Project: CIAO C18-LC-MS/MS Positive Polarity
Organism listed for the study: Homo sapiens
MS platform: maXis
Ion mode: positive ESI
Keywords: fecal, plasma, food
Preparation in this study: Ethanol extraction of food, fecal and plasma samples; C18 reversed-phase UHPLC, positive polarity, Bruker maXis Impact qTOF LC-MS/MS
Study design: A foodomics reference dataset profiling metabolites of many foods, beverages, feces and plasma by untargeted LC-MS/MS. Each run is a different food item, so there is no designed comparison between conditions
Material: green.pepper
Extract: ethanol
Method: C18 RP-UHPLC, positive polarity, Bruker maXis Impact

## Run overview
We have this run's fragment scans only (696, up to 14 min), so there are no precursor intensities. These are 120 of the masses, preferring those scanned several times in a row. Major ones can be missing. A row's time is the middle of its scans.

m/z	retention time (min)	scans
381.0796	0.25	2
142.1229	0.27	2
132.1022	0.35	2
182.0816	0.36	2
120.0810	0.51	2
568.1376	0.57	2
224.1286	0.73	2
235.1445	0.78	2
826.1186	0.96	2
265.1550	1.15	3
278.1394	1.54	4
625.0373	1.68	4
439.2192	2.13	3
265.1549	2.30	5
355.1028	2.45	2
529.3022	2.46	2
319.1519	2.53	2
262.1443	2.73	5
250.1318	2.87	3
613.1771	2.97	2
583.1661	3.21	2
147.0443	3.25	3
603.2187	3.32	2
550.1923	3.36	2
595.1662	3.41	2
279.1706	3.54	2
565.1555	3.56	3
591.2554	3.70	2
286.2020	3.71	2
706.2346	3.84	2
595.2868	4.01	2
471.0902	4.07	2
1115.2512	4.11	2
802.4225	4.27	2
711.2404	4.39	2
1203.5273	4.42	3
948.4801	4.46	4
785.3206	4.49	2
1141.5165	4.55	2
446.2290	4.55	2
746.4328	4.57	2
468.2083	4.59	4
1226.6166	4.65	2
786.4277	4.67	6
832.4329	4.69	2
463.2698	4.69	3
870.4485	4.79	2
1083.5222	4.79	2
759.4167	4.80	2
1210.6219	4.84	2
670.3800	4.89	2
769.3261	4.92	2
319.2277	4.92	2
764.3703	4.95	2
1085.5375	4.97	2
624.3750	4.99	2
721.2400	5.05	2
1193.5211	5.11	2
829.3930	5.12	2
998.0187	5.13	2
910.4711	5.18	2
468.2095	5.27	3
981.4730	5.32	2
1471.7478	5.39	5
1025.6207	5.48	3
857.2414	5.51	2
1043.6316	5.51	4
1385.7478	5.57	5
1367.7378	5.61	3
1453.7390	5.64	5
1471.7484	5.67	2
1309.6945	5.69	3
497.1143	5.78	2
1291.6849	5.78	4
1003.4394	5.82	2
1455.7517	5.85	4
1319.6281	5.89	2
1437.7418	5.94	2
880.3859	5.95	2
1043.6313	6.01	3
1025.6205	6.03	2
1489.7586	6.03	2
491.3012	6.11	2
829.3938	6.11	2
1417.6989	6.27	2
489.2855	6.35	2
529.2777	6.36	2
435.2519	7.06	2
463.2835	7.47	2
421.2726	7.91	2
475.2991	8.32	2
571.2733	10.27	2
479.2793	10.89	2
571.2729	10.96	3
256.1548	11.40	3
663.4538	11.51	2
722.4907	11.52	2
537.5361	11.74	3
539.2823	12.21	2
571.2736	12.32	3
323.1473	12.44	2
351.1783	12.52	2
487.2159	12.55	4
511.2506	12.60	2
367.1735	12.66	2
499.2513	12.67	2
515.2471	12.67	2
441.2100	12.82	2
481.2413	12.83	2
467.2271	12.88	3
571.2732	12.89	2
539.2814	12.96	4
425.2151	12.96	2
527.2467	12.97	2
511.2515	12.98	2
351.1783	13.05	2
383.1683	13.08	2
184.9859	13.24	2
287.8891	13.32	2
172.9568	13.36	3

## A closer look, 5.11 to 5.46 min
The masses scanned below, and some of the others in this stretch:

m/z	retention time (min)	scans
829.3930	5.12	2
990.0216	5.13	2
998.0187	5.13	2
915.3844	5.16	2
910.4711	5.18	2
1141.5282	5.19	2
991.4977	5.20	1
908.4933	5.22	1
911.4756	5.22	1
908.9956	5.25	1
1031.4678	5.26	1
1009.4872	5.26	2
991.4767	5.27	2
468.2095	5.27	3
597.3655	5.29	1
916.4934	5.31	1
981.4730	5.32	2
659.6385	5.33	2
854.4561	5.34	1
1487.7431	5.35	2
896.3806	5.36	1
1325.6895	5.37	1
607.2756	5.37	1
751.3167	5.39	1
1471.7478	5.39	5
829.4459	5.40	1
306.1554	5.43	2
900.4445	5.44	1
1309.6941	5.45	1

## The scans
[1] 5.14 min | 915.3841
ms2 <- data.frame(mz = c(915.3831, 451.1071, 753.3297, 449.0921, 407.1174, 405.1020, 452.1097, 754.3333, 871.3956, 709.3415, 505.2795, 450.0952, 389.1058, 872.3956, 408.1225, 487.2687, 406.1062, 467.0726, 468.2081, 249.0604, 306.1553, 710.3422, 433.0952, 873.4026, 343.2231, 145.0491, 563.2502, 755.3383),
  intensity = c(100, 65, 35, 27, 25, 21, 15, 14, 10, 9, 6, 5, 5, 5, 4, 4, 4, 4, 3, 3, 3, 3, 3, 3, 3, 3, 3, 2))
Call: Mass differences fit CO2 to 871.3956, C6H10O5 to 753.3297.

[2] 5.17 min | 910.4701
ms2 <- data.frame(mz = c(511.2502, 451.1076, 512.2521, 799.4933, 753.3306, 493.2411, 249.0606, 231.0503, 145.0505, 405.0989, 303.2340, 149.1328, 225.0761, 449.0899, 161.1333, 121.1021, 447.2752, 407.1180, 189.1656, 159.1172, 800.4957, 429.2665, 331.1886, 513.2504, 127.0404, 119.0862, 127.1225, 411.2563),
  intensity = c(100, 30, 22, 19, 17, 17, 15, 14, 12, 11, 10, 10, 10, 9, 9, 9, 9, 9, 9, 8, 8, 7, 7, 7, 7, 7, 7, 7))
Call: By mass alone: 161.1333 C12H17+, 159.1172 C12H15+, 149.1328 C11H17+, 121.1021 C9H13+, 119.0862 C9H11+.

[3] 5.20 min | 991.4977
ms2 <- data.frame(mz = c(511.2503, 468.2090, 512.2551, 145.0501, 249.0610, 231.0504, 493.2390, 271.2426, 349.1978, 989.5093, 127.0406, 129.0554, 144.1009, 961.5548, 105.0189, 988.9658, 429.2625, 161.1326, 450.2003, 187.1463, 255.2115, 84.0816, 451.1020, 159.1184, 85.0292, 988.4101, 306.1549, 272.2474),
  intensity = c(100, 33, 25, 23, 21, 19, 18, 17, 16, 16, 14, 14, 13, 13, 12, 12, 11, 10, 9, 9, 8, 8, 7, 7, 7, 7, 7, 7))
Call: By mass alone: 161.1326 C12H17+, 145.0501 C6H9O4+, 129.0554 C6H9O3+, 105.0189 C3H5O4+, 85.0292 C4H5O2+, 84.0816 C5H10N+.

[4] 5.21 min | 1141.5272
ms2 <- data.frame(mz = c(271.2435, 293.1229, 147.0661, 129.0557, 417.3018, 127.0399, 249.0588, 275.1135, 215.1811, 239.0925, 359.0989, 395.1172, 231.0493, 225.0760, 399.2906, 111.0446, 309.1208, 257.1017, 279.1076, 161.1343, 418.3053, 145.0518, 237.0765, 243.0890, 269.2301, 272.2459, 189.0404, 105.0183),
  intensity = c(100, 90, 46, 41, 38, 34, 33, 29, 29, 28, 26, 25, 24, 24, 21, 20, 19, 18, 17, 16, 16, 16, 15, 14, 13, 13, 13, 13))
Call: By mass alone: 127.0399 C6H7O3+, 111.0446 C6H7O2+, 105.0183 C3H5O4+.

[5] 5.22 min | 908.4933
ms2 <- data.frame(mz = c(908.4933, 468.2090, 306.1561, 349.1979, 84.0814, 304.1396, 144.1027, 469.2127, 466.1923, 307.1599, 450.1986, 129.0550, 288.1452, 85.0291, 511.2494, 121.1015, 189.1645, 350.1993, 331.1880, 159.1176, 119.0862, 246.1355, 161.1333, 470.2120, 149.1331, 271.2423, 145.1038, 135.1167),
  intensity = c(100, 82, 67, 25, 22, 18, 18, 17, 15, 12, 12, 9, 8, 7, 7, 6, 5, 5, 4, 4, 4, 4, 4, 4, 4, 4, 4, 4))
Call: By mass alone: 159.1176 C12H15+, 144.1027 C7H14NO2+, 129.0550 C6H9O3+, 121.1015 C9H13+, 119.0862 C9H11+, 85.0291 C4H5O2+, 84.0814 C5H10N+. Commonly read as 84.0814 (lysine or pipecolate immonium), though other structures fit.

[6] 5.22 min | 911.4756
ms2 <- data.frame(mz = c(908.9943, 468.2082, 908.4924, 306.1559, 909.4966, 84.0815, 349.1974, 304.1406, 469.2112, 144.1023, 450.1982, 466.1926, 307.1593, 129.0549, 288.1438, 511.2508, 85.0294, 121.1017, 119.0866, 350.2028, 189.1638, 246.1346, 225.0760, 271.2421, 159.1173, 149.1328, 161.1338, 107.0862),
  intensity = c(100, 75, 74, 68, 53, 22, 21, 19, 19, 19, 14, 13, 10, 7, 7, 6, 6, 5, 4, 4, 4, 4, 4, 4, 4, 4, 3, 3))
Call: By mass alone: 144.1023 C7H14NO2+, 129.0549 C6H9O3+, 84.0815 C5H10N+. Commonly read as 84.0815 (lysine or pipecolate immonium), though other structures fit.

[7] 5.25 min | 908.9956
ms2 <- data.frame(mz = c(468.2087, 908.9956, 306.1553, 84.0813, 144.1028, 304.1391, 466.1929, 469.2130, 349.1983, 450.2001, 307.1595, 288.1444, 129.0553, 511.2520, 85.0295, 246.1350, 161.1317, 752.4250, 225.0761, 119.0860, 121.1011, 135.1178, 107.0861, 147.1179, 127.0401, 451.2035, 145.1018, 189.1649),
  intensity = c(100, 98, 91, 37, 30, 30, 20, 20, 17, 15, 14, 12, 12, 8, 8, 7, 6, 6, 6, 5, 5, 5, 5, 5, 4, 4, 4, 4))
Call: By mass alone: 144.1028 C7H14NO2+, 135.1178 C10H15+, 129.0553 C6H9O3+, 121.1011 C9H13+, 119.0860 C9H11+, 84.0813 C5H10N+. Commonly read as 84.0813 (lysine or pipecolate immonium), though other structures fit.

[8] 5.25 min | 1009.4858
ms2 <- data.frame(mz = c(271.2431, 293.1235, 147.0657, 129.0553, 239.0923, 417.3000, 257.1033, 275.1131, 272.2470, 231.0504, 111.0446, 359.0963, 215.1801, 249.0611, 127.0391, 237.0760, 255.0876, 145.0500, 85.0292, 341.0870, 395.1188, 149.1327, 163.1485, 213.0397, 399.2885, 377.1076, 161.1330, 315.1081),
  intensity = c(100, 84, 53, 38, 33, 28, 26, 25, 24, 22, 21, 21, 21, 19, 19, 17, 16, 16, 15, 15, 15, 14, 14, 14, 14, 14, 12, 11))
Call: [M+H]+ of C47H76O23; probably Nicotianoside IV, C=CC(C)(CCC=C(C)CCC=C(C)CCC=C(C)COC1OC(CO)C(OC2OC(C)C(O)C(O)C2O)C(O)C1O)OC1OC(COC(=O)CC(=O)O)C(OC2OC(C)C(O)C(O)C2O)C(O)C1O or a near isomer. Confidence 0.89. Class: Prenol lipids.
Peak assignments: m/z 417.3000 C26H41O4+; m/z 395.1188 C15H23O12+; m/z 377.1076 C15H21O11+; m/z 341.0870 C15H17O9+; m/z 315.1081 C14H19O8+; m/z 293.1235 C12H21O8+; m/z 275.1131 C12H19O7+; m/z 271.2431 C20H31+; m/z 257.1033 C12H17O6+; m/z 255.0876 C12H15O6+; m/z 249.0611 C9H13O8+; m/z 239.0923 C12H15O5+; m/z 237.0760 C12H13O5+; m/z 231.0504 C9H11O7+; m/z 215.1801 C16H23+; m/z 213.0397 C9H9O6+; m/z 163.1485 C12H19+; m/z 161.1330 C12H17+; m/z 149.1327 C11H17+; m/z 147.0657 C6H11O4+; m/z 145.0500 C6H9O4+; m/z 129.0553 C6H9O3+; m/z 127.0391 C6H7O3+; m/z 111.0446 C6H7O2+; m/z 85.0292 C4H5O2+
Candidates for C47H76O23 [M+H]+, with the chance of each: Nicotianoside IV, C=CC(C)(CCC=C(C)CCC=C(C)CCC=C(C)COC1OC(CO)C(OC2OC(C)C(O)C(O)C2O)C(O)C1O)OC1OC(COC(=O)CC(=O)O)C(OC2OC(C)C(O)C(O)C2O)C(O)C1O, p=0.33; C=CC(C)(CCC=C(C)CCC=C(C)CCC=C(C)COC1OC(COC(=O)CC(=O)O)C(OC2OC(C)C(O)C(O)C2O)C(O)C1O)OC1OC(CO)C(OC2OC(C)C(O)C(O)C2O)C(O)C1O, p=0.12; not listed, p=0.55

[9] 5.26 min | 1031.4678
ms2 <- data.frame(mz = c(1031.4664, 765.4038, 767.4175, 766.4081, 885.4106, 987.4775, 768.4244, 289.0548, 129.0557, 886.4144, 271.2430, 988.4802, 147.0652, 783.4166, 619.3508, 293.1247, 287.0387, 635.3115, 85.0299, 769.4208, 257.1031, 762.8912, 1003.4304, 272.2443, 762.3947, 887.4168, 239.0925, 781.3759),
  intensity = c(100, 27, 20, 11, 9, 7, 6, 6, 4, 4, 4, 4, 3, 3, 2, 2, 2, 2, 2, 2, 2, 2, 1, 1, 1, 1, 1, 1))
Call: Comes out with scan 8, and together they fit one molecule, C47H76O23, as [M+H]+ there and [M+Na]+ here. [M+Na]+ of C47H76O23; probably Nicotianoside IV, C=CC(C)(CCC=C(C)CCC=C(C)CCC=C(C)COC1OC(CO)C(OC2OC(C)C(O)C(O)C2O)C(O)C1O)OC1OC(COC(=O)CC(=O)O)C(OC2OC(C)C(O)C(O)C2O)C(O)C1O or a near isomer. Confidence 0.83. Class: Prenol lipids. This ion alone may not settle the call.
Peak assignments: m/z 1031.4664 precursor; m/z 987.4775 C46H76NaO21+ (loss of CO2); m/z 885.4106 C41H66NaO19+ (loss of C6H10O4); m/z 767.4175 C38H64NaO14+; m/z 765.4038 C38H62NaO14+; m/z 635.3115 C26H51O17+; m/z 619.3508 C34H51O10+; m/z 293.1247 C12H21O8+; m/z 289.0548 C9H14NaO9+; m/z 287.0387 C9H12NaO9+; m/z 271.2430 C20H31+; m/z 257.1031 C12H17O6+; m/z 239.0925 C12H15O5+; m/z 147.0652 C6H11O4+; m/z 129.0557 C6H9O3+

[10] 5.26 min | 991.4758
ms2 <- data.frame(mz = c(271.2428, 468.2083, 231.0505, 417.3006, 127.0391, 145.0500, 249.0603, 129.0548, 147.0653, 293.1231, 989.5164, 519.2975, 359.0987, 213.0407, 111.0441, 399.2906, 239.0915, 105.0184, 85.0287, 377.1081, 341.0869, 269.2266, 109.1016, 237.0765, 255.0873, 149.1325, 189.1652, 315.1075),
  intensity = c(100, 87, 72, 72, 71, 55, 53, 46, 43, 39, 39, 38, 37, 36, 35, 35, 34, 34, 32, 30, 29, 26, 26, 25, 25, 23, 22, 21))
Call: Comes out with scan 8, and the two masses fit one molecule, C47H76O23, as [M+H]+ there and [M+H-H2O]+ here. The ion is then C47H75O22+.
Peak assignments: m/z 519.2975 C29H43O8+; m/z 468.2083 C34H28O2+•; m/z 417.3006 C26H41O4+; m/z 399.2906 C26H39O3+; m/z 377.1081 C15H21O11+; m/z 359.0987 C15H19O10+; m/z 341.0869 C15H17O9+; m/z 315.1075 C14H19O8+; m/z 293.1231 C12H21O8+; m/z 271.2428 C20H31+; m/z 269.2266 C20H29+; m/z 255.0873 C12H15O6+; m/z 249.0603 C9H13O8+; m/z 239.0915 C12H15O5+; m/z 237.0765 C12H13O5+; m/z 231.0505 C9H11O7+; m/z 213.0407 C9H9O6+; m/z 189.1652 C14H21+; m/z 149.1325 C11H17+; m/z 147.0653 C6H11O4+; m/z 145.0500 C6H9O4+; m/z 129.0548 C6H9O3+; m/z 127.0391 C6H7O3+; m/z 111.0441 C6H7O2+; m/z 109.1016 C8H13+; m/z 105.0184 C3H5O4+; m/z 85.0287 C4H5O2+

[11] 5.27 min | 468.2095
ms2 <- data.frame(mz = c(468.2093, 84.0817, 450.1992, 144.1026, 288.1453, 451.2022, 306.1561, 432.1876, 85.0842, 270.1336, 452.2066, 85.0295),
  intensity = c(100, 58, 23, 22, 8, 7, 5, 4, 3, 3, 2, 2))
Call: Best ion formula, uncertain: C19H34NO12+. Confidence 0.60.
Peak assignments: m/z 468.2093 precursor; m/z 450.1992 C19H32NO11+ (loss of H2O); m/z 432.1876 C19H30NO10+ (loss of 2 H2O); m/z 306.1561 C13H24NO7+ (loss of C6H10O5); m/z 288.1453 C13H22NO6+ (loss of C6H12O6); m/z 270.1336 C13H20NO5+ (loss of C6H14O7); m/z 144.1026 C7H14NO2+; m/z 84.0817 C5H10N+

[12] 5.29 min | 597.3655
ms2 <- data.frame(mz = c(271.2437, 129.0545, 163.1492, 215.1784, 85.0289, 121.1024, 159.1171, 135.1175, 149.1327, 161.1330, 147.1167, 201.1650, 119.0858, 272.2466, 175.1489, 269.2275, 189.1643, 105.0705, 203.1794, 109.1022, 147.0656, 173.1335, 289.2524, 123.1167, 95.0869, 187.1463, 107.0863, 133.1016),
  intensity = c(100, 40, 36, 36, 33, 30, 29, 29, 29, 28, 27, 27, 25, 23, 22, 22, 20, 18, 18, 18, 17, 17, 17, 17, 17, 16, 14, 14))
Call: Ion formula C32H53O10+; adduct and structure open. Confidence 1.00. Class: Prenol lipids.
Peak assignments: m/z 289.2524 C20H33O+; m/z 271.2437 C20H31+; m/z 269.2275 C20H29+; m/z 203.1794 C15H23+; m/z 201.1650 C15H21+; m/z 189.1643 C14H21+; m/z 175.1489 C13H19+; m/z 173.1335 C13H17+; m/z 163.1492 C12H19+; m/z 161.1330 C12H17+; m/z 159.1171 C12H15+; m/z 149.1327 C11H17+; m/z 147.1167 C11H15+; m/z 147.0656 C6H11O4+; m/z 135.1175 C10H15+; m/z 133.1016 C10H13+; m/z 129.0545 C6H9O3+; m/z 123.1167 C9H15+; m/z 121.1024 C9H13+; m/z 119.0858 C9H11+; m/z 109.1022 C8H13+; m/z 107.0863 C8H11+; m/z 105.0705 C8H9+; m/z 85.0289 C4H5O2+

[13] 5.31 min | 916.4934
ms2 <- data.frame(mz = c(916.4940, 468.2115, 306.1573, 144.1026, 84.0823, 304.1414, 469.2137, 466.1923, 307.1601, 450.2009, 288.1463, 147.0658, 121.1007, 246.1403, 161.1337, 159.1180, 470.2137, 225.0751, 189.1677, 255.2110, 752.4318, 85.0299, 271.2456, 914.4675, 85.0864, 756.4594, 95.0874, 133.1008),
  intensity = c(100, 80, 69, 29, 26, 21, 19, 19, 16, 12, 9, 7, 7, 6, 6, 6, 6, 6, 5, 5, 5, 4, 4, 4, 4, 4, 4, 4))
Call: By mass alone: 147.0658 C6H11O4+, 144.1026 C7H14NO2+.

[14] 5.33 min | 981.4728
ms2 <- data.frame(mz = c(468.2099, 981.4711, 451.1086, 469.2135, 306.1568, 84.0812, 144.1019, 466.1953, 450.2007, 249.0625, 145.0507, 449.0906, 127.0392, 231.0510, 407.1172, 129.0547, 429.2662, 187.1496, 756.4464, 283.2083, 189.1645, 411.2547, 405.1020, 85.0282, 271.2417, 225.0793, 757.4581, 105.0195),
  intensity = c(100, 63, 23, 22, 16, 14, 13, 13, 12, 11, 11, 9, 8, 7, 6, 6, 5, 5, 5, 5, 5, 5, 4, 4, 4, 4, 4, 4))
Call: By mass alone: 129.0547 C6H9O3+, 127.0392 C6H7O3+, 84.0812 C5H10N+.

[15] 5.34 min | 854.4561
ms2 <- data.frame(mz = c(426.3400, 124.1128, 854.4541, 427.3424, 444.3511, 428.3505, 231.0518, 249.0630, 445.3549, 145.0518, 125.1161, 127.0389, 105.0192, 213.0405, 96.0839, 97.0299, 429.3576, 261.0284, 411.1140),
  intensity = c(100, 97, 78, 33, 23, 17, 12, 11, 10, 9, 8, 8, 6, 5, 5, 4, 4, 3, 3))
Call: By mass alone: 124.1128 C8H14N+, 105.0192 C3H5O4+.

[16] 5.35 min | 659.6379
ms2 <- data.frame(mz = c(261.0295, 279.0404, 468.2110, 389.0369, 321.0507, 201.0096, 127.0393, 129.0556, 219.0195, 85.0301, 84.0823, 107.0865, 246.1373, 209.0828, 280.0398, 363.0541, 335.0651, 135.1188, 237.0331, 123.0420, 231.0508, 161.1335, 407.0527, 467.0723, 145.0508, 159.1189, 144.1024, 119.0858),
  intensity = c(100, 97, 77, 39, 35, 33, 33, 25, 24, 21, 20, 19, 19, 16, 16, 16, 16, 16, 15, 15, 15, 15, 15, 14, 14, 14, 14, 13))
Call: By mass alone: 161.1335 C12H17+, 144.1024 C7H14NO2+, 129.0556 C6H9O3+, 127.0393 C6H7O3+, 119.0858 C9H11+, 107.0865 C8H11+.

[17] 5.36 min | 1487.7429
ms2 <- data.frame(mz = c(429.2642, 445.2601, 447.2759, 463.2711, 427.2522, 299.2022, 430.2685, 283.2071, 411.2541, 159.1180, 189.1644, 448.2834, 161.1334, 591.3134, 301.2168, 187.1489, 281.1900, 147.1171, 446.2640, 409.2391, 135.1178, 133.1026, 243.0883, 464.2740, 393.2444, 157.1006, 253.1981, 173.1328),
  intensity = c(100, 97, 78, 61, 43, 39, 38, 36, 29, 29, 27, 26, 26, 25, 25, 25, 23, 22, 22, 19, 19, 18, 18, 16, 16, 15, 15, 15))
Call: By mass alone: 173.1328 C13H17+, 161.1334 C12H17+, 147.1171 C11H15+, 135.1178 C10H15+.

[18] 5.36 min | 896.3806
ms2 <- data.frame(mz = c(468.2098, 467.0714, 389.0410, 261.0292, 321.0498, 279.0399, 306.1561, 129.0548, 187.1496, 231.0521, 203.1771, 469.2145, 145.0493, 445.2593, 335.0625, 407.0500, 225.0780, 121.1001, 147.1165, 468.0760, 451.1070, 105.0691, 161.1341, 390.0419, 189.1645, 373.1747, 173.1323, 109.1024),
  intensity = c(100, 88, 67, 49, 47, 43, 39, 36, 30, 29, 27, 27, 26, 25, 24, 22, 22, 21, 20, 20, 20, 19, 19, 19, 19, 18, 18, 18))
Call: By mass alone: 173.1323 C13H17+, 129.0548 C6H9O3+.

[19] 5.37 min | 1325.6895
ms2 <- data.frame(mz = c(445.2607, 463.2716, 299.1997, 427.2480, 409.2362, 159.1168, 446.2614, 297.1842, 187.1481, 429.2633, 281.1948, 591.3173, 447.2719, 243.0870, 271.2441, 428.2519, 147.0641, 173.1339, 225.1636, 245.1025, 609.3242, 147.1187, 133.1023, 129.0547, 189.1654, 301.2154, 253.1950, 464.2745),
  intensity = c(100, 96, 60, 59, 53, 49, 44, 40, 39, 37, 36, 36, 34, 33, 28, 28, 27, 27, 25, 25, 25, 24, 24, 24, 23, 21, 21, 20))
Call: By mass alone: 159.1168 C12H15+, 129.0547 C6H9O3+.

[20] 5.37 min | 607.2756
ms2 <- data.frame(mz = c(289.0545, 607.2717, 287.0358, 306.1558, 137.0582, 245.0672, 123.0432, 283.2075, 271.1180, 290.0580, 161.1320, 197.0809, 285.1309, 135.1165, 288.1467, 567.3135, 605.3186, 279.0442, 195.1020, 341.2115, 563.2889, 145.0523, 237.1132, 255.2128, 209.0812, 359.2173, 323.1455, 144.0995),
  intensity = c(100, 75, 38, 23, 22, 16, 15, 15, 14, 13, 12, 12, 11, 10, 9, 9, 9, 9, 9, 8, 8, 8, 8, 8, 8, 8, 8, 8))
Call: By mass alone: 135.1165 C10H15+.

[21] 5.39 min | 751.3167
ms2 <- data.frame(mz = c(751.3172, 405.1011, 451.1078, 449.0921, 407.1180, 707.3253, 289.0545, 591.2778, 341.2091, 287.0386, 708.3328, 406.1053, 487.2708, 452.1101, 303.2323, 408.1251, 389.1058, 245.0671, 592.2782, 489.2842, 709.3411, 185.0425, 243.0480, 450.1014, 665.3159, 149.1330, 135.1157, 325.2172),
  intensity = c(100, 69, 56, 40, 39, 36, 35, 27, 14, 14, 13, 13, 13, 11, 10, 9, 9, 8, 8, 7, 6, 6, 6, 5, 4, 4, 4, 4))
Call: Best ion formula, uncertain: C35H52NaO16+. Confidence 0.80.
Peak assignments: m/z 751.3172 precursor; m/z 707.3253 C34H52NaO14+ (loss of CO2); m/z 665.3159 C32H50NaO13+ (loss of C3H2O3); m/z 591.2778 C29H44NaO11+ (loss of C6H8O5); m/z 487.2708 C28H39O7+; m/z 405.1011 C14H22NaO12+; m/z 389.1058 C14H22NaO11+; m/z 341.2091 C20H30NaO3+; m/z 325.2172 C22H29O2+; m/z 303.2323 C20H31O2+; m/z 289.0545 C9H14NaO9+; m/z 287.0386 C9H12NaO9+; m/z 245.0671 C10H13O7+; m/z 243.0480 C8H12NaO7+; m/z 185.0425 C6H10NaO5+; m/z 149.1330 C11H17+

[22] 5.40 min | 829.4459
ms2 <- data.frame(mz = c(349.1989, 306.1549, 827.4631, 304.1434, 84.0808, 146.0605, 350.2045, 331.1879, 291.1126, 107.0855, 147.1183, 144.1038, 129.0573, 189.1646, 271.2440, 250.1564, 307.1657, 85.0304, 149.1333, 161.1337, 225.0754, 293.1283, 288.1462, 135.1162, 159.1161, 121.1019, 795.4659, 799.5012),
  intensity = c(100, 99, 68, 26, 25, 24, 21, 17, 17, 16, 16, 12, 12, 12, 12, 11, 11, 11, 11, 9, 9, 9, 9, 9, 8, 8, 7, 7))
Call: By mass alone: 149.1333 C11H17+, 121.1019 C9H13+, 107.0855 C8H11+, 84.0808 C5H10N+. Commonly read as 84.0808 (lysine or pipecolate immonium), though other structures fit.

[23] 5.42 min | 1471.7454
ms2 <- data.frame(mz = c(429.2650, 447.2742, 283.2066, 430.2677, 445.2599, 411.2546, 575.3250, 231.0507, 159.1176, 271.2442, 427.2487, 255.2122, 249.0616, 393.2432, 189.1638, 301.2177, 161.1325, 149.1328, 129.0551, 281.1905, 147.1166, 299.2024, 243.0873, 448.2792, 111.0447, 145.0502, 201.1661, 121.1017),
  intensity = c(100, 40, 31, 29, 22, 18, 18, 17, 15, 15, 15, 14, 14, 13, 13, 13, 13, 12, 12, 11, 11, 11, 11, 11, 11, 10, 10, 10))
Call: By mass alone: 161.1325 C12H17+, 159.1176 C12H15+, 149.1328 C11H17+, 147.1166 C11H15+, 129.0551 C6H9O3+, 121.1017 C9H13+, 111.0447 C6H7O2+.

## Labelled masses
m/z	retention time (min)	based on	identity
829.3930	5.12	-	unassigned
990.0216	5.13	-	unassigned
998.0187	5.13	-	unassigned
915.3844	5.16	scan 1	unassigned
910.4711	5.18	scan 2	unassigned
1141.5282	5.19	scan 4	unassigned
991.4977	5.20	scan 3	unassigned
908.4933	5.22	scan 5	unassigned
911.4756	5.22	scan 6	unassigned
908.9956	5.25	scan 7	unassigned
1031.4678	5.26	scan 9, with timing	probably [M+Na]+ of the molecule that gives 1009.4872 (likely Nicotianoside IV or an isomer)
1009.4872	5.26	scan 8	likely Nicotianoside IV or an isomer, C47H76O23 [M+H]+
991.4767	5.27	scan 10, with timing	probably [M+H-H2O]+ of the molecule that gives 1009.4872 (likely Nicotianoside IV or an isomer)
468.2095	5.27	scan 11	tentatively C19H34NO12+
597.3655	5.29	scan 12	C32H53O10+
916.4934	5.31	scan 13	unassigned
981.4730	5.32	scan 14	unassigned
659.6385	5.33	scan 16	unassigned
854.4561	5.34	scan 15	unassigned
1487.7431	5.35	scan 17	unassigned
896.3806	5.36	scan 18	unassigned
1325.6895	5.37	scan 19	unassigned
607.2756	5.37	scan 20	unassigned
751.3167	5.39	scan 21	tentatively C35H52NaO16+
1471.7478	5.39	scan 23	unassigned
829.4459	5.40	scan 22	unassigned
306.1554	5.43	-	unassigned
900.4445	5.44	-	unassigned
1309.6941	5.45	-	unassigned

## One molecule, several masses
- At 5.26 min, 3 masses probably come from one molecule, likely Nicotianoside IV or an isomer (C47H76O23): 1009.4872 [M+H]+, 1031.4678 [M+Na]+ and 991.4767 [M+H-H2O]+.